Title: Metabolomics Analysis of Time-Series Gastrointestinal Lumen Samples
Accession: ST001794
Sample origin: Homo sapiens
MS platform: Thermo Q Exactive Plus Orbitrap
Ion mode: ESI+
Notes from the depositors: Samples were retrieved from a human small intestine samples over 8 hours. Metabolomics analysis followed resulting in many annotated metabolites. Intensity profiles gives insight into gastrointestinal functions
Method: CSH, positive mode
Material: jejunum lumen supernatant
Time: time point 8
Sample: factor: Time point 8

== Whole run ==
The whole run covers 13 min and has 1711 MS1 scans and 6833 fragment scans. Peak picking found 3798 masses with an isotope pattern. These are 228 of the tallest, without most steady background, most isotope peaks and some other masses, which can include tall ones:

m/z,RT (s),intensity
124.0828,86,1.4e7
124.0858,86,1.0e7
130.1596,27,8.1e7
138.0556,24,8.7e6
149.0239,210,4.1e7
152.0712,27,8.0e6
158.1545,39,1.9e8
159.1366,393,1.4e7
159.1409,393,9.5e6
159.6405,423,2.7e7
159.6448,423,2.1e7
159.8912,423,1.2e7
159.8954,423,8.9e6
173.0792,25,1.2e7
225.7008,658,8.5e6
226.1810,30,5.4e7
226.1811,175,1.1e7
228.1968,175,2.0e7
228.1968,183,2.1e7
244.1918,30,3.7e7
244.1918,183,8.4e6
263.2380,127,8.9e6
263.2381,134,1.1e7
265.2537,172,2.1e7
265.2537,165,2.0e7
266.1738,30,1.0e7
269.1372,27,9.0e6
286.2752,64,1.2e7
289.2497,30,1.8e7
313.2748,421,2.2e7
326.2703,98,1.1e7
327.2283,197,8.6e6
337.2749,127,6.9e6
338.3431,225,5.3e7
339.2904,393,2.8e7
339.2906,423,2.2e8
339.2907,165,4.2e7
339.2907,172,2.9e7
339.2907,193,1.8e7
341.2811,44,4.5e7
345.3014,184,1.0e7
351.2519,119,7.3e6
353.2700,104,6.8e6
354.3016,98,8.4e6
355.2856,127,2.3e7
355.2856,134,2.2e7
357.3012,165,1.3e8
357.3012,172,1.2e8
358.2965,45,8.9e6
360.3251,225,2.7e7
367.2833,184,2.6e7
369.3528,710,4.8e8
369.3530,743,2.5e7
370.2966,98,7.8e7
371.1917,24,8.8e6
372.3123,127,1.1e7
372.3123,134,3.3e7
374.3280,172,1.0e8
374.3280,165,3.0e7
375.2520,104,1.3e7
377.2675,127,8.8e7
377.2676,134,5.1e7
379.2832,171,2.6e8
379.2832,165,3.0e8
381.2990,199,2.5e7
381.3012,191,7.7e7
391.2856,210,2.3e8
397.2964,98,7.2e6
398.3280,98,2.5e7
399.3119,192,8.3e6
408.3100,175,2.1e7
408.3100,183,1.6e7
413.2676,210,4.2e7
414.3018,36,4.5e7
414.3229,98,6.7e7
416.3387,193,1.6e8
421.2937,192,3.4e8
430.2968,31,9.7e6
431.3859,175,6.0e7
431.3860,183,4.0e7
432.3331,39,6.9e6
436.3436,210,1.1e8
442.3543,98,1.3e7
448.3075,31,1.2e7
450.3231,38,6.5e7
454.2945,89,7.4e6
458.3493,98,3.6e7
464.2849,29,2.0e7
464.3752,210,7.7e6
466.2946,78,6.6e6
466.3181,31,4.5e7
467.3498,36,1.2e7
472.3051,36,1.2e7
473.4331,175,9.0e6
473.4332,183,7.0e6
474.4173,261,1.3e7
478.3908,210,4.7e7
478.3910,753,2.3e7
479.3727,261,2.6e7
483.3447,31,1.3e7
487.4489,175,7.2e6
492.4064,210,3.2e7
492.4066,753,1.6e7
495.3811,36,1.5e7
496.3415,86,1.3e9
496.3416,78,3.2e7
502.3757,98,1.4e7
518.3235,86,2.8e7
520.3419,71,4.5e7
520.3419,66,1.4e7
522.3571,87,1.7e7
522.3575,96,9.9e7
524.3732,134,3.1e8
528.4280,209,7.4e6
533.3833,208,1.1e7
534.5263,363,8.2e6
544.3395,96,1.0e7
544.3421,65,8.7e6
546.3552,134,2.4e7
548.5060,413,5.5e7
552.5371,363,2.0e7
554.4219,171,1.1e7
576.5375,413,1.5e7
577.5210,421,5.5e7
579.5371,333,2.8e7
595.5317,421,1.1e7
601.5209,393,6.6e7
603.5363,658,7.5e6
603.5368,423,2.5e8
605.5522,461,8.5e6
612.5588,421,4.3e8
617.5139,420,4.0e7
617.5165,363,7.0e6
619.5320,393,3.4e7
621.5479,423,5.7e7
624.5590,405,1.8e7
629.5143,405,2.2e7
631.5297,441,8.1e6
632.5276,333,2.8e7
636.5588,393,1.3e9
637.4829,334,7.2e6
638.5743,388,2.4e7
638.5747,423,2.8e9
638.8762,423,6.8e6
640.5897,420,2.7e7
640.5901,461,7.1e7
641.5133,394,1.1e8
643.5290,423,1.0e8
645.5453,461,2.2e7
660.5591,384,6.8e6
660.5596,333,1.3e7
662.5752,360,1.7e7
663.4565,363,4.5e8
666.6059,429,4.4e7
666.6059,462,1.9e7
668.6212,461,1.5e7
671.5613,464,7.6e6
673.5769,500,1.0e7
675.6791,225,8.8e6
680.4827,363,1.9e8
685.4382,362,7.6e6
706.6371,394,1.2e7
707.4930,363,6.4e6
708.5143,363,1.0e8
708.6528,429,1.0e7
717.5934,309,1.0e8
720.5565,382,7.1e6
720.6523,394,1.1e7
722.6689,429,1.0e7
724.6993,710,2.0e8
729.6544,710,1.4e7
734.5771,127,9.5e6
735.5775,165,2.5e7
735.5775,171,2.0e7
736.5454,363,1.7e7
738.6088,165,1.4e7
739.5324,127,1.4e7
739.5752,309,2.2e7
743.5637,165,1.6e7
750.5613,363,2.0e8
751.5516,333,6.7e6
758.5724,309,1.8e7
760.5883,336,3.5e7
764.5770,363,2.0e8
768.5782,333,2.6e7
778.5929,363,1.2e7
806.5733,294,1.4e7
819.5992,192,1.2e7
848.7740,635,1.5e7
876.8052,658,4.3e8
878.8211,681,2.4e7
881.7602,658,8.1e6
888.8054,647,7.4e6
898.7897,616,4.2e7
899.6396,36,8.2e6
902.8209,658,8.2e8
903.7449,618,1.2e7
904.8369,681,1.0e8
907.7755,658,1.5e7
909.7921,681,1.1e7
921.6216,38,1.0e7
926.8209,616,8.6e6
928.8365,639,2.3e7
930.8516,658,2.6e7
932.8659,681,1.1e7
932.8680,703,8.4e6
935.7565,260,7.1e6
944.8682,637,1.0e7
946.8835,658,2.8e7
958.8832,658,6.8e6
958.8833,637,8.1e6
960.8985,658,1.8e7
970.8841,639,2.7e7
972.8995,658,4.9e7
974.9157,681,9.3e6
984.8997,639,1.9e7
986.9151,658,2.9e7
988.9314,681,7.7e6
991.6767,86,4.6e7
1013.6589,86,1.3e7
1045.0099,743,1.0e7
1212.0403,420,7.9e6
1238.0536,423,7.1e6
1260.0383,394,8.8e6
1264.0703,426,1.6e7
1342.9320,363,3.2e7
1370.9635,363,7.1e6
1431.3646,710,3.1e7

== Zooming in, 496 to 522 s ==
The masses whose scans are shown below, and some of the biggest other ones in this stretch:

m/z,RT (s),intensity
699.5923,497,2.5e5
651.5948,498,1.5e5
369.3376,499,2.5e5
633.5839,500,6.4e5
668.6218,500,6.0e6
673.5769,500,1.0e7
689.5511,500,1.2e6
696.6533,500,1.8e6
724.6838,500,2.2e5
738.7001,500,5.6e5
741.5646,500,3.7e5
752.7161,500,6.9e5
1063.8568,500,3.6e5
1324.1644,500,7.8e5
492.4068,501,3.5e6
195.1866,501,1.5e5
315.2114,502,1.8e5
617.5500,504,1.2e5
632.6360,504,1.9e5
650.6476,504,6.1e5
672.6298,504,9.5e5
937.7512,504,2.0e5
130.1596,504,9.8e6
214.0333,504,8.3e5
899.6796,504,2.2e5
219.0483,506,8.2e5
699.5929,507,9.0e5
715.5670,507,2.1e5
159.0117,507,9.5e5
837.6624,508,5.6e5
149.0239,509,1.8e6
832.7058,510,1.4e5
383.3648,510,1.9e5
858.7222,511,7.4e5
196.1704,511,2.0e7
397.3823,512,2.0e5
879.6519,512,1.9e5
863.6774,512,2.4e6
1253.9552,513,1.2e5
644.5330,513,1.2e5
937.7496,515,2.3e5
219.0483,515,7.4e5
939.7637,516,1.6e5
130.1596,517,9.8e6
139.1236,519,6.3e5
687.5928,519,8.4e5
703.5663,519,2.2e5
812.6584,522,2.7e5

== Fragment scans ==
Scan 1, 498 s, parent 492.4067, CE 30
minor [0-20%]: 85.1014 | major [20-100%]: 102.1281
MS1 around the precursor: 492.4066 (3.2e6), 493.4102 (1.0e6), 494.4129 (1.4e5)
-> Best ion formula, uncertain: C30H54NO4+. Estimated probability 0.81.
Annotated peaks:
85.1014 C6H13+

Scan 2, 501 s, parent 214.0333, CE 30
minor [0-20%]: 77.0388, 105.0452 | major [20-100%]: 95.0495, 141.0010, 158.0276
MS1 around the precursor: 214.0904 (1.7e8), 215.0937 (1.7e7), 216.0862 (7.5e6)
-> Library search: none. No confident formula. The spectrum may be mixed.

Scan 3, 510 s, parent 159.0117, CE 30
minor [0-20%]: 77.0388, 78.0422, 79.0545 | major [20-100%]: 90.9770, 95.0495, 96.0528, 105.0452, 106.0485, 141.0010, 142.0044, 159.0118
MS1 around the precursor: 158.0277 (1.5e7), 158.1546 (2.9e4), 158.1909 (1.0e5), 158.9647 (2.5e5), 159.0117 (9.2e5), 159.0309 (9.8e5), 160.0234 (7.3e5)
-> Composition C6H7O3S+; not identified further. Much of the strong signal is not assigned to this ion. The spectrum may be mixed.

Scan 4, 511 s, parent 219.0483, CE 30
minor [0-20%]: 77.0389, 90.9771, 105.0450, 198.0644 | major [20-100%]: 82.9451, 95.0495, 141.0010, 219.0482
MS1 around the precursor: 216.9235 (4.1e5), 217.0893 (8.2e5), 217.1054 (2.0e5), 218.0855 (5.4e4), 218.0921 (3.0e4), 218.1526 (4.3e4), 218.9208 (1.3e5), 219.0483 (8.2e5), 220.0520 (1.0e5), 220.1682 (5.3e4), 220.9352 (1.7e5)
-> Best structure, with high confidence: Diphenylsulfone, O=S(=O)(c1ccccc1)c1ccccc1 (C12H10O2S, [M+H]+). Estimated probability 0.91. Likely class: Benzene and substituted derivatives.
Annotated peaks:
219.0482 precursor
141.0010 C6H5O2S+ (*S(=O)(=O)c1ccccc1)
95.0495 C6H7O+
77.0389 C6H5+ phenyl
Possible structures for C12H10O2S [M+H]+ (probability):
Diphenylsulfone, O=S(=O)(c1ccccc1)c1ccccc1, p=0.91
other, p=0.09

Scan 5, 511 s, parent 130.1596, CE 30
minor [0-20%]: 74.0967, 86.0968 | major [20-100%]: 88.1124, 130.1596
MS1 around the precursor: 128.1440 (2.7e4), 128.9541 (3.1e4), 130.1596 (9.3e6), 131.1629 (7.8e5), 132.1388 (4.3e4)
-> Composition C8H20N+; not identified further. Estimated probability 1.00. Likely class: Organonitrogen compounds.
Annotated peaks:
130.1596 precursor
88.1124 C5H14N+
74.0967 C4H12N+

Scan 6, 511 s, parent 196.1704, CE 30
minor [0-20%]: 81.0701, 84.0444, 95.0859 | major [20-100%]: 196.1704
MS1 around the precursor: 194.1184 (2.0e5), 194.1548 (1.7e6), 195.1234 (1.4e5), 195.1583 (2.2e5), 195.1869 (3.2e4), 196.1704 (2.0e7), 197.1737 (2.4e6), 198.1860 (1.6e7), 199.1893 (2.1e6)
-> Composition C12H22NO+; not identified further. Estimated probability 1.00.
Annotated peaks:
196.1704 precursor
95.0859 C7H11+
84.0444 C4H6NO+
81.0701 C6H9+

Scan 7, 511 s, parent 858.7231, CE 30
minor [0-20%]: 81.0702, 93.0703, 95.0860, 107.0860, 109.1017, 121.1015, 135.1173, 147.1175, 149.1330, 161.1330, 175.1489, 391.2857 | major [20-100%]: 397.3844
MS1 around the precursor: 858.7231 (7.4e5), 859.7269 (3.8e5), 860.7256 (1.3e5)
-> Ion C53H96NO7+, likely [M+NH4]+ of C53H92O7; structure open. Estimated probability 0.76.
Annotated peaks:
397.3844 C29H49+
391.2857 C24H39O4+
175.1489 C13H19+
161.1330 C12H17+
149.1330 C11H17+
147.1175 C11H15+
135.1173 C10H15+
121.1015 C9H13+
109.1017 C8H13+
107.0860 C8H11+
95.0860 C7H11+
81.0702 C6H9+

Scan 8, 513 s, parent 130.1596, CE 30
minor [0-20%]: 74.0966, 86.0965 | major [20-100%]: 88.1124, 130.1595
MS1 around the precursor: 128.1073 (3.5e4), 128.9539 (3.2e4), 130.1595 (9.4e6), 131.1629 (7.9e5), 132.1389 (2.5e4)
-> Composition C8H20N+; not identified further. Estimated probability 1.00. Likely class: Organonitrogen compounds.
Annotated peaks:
130.1595 precursor
88.1124 C5H14N+
74.0966 C4H12N+

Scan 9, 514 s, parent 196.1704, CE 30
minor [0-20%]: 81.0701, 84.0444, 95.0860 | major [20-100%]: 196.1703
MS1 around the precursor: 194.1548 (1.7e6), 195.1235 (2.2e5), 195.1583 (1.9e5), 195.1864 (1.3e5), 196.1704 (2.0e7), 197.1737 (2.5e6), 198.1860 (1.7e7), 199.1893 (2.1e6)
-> Composition C12H22NO+; not identified further. Estimated probability 1.00.
Annotated peaks:
196.1703 precursor
95.0860 C7H11+
84.0444 C4H6NO+
81.0701 C6H9+

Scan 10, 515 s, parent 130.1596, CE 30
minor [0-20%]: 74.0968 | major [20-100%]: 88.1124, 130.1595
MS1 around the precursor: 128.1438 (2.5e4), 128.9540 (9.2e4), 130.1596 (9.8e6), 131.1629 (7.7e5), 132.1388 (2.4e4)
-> Composition C8H20N+; not identified further. Estimated probability 1.00. Likely class: Organonitrogen compounds.
Annotated peaks:
130.1595 precursor
88.1124 C5H14N+
74.0968 C4H12N+

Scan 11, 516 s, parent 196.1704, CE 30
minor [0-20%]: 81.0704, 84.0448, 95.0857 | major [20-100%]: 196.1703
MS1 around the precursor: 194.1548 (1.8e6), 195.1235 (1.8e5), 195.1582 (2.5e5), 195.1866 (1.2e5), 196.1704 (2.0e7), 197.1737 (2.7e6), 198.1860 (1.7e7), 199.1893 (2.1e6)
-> Composition C12H22NO+; not identified further. Estimated probability 1.00.
Annotated peaks:
196.1703 precursor
95.0857 C7H11+
84.0448 C4H6NO+
81.0704 C6H9+

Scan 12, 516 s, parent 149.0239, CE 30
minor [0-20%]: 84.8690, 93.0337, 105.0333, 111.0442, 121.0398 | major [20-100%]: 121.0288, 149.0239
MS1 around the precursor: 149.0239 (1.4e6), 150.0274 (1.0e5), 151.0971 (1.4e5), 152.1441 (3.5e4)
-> Composition C8H5O3+; not identified further. May be an in-source fragment. Estimated probability 1.00.
Annotated peaks:
149.0239 precursor
121.0288 C7H5O2+
93.0337 C6H5O+

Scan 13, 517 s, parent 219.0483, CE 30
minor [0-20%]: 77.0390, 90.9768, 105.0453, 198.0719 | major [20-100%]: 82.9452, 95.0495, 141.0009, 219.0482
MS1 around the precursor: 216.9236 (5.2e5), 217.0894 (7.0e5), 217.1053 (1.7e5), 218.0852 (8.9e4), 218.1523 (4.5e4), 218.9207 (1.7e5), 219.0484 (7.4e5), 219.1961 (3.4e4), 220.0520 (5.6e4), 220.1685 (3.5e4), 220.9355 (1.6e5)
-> Best structure, with high confidence: Diphenylsulfone, O=S(=O)(c1ccccc1)c1ccccc1 (C12H10O2S, [M+H]+). Estimated probability 0.91. Likely class: Benzene and substituted derivatives.
Annotated peaks:
219.0482 precursor
141.0009 C6H5O2S+ (*S(=O)(=O)c1ccccc1)
95.0495 C6H7O+
77.0390 C6H5+ phenyl
Possible structures for C12H10O2S [M+H]+ (probability):
Diphenylsulfone, O=S(=O)(c1ccccc1)c1ccccc1, p=0.91
other, p=0.09

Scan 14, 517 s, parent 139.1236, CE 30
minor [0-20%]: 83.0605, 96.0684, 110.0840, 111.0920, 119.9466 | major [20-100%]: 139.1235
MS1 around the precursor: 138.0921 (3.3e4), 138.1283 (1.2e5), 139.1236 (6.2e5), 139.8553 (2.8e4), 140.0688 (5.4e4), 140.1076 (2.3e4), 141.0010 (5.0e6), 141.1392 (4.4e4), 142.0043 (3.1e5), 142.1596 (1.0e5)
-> Composition C8H15N2+; not identified further. Estimated probability 1.00.
Annotated peaks:
139.1235 precursor
111.0920 C6H11N2+
83.0605 C4H7N2+

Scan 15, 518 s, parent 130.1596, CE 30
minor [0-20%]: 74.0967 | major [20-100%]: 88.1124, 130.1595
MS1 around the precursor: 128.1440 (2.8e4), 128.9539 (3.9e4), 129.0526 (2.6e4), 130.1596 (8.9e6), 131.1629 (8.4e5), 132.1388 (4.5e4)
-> Composition C8H20N+; not identified further. Estimated probability 1.00. Likely class: Organonitrogen compounds.
Annotated peaks:
130.1595 precursor
88.1124 C5H14N+
74.0967 C4H12N+

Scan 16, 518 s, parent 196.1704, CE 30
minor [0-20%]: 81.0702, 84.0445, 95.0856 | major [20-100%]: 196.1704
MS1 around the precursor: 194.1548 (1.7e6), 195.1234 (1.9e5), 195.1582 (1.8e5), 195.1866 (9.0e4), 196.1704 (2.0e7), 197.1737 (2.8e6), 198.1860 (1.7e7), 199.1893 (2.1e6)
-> Composition C12H22NO+; not identified further. Estimated probability 1.00.
Annotated peaks:
196.1704 precursor
95.0856 C7H11+
84.0445 C4H6NO+
81.0702 C6H9+

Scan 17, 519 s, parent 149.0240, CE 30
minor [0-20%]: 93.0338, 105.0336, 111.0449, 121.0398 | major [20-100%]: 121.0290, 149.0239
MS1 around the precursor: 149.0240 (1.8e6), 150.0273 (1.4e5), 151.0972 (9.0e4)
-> Composition C8H5O3+; not identified further. May be an in-source fragment. Estimated probability 1.00.
Annotated peaks:
149.0239 precursor
121.0290 C7H5O2+
105.0336 C7H5O+
93.0338 C6H5O+

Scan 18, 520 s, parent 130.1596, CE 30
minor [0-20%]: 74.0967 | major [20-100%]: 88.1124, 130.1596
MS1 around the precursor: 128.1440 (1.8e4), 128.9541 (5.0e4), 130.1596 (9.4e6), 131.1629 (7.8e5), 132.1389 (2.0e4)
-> Composition C8H20N+; not identified further. Estimated probability 1.00. Likely class: Organonitrogen compounds.
Annotated peaks:
130.1596 precursor
88.1124 C5H14N+
74.0967 C4H12N+

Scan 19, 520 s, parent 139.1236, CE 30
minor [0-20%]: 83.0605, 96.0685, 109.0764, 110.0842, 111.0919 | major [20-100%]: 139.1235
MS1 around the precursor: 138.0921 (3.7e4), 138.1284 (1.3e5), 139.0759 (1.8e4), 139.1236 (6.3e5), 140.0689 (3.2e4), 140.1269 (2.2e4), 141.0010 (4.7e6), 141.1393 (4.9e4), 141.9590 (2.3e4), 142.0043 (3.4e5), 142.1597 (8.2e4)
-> Composition C8H15N2+; not identified further. Estimated probability 1.00.
Annotated peaks:
139.1235 precursor
111.0919 C6H11N2+
109.0764 C6H9N2+
83.0605 C4H7N2+
Possible structures (probability):
C4mim, CCCCn1cc[n+](C)c1 as [M]+, p=0.20
5-butan-2-yl-2-methyl-1H-imidazole, CCC(C)c1cnc(C)[nH]1 as [M+H]+, p=0.09
5-butan-2-yl-1-methylimidazole, CCC(C)c1cncn1C as [M+H]+, p=0.05
other, p=0.66

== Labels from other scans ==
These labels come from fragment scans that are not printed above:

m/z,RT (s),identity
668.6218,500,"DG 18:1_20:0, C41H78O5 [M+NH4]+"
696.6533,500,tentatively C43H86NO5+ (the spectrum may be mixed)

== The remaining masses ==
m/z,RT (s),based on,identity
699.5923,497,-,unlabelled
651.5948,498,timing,probably [M+H]+ of the molecule that gives 668.6218 (DG 18:1_20:0)
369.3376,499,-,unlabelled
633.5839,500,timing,probably [M+H-H2O]+ of the molecule that gives 668.6218 (DG 18:1_20:0)
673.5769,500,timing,probably [M+Na]+ of the molecule that gives 668.6218 (DG 18:1_20:0)
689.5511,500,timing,probably [M+K]+ of the molecule that gives 668.6218 (DG 18:1_20:0)
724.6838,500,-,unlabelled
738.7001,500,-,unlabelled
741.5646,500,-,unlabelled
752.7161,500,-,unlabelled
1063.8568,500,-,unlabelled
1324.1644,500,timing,probably [2M+Na]+ of the molecule that gives 668.6218 (DG 18:1_20:0)
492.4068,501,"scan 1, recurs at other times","tentatively C30H54NO4+ (perhaps background, or a peak's tail)"
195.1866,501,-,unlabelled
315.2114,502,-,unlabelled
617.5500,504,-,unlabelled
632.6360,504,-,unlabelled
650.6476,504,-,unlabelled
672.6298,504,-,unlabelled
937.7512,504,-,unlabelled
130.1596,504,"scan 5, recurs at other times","C8H20N+ (perhaps background, or a peak's tail)"
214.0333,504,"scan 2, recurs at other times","unlabelled (perhaps background, or a peak's tail)"
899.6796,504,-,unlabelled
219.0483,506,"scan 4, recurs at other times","Diphenylsulfone, C12H10O2S [M+H]+, usually a lab contaminant (perhaps background, or a peak's tail)"
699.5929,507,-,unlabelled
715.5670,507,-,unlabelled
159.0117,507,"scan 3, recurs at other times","probably C6H7O3S+ (the spectrum may be mixed) (perhaps background, or a peak's tail)"
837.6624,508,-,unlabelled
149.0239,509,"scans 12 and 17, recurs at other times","C8H5O3+ (perhaps background, or a peak's tail)"
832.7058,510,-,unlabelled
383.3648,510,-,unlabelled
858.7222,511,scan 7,probably C53H92O7 [M+NH4]+
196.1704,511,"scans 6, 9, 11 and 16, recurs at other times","C12H22NO+ (perhaps background, or a peak's tail)"
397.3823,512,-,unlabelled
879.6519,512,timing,probably [M+K]+ of the molecule that gives 858.7222 (C53H92O7)
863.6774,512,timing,probably [M+Na]+ of the molecule that gives 858.7222 (C53H92O7)
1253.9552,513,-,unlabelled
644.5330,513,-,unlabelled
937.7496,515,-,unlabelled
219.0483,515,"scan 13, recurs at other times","Diphenylsulfone, C12H10O2S [M+H]+, usually a lab contaminant (perhaps background, or a peak's tail)"
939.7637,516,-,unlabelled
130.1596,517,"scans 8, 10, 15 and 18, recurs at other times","C8H20N+ (perhaps background, or a peak's tail)"
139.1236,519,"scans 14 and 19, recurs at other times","C8H15N2+ (perhaps background, or a peak's tail)"
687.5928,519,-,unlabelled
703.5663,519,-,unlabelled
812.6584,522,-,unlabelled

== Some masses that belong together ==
- At 500 s, 6 masses probably come from one molecule, DG 18:1_20:0 (C41H78O5): 668.6218 [M+NH4]+, 651.5948 [M+H]+, 673.5769 [M+Na]+, 689.5511 [M+K]+, 633.5839 [M+H-H2O]+ and 1324.1644 [2M+Na]+.
- At 511 s, 3 masses probably come from one molecule, C53H92O7: 858.7222 [M+NH4]+, 863.6774 [M+Na]+ and 879.6519 [M+K]+.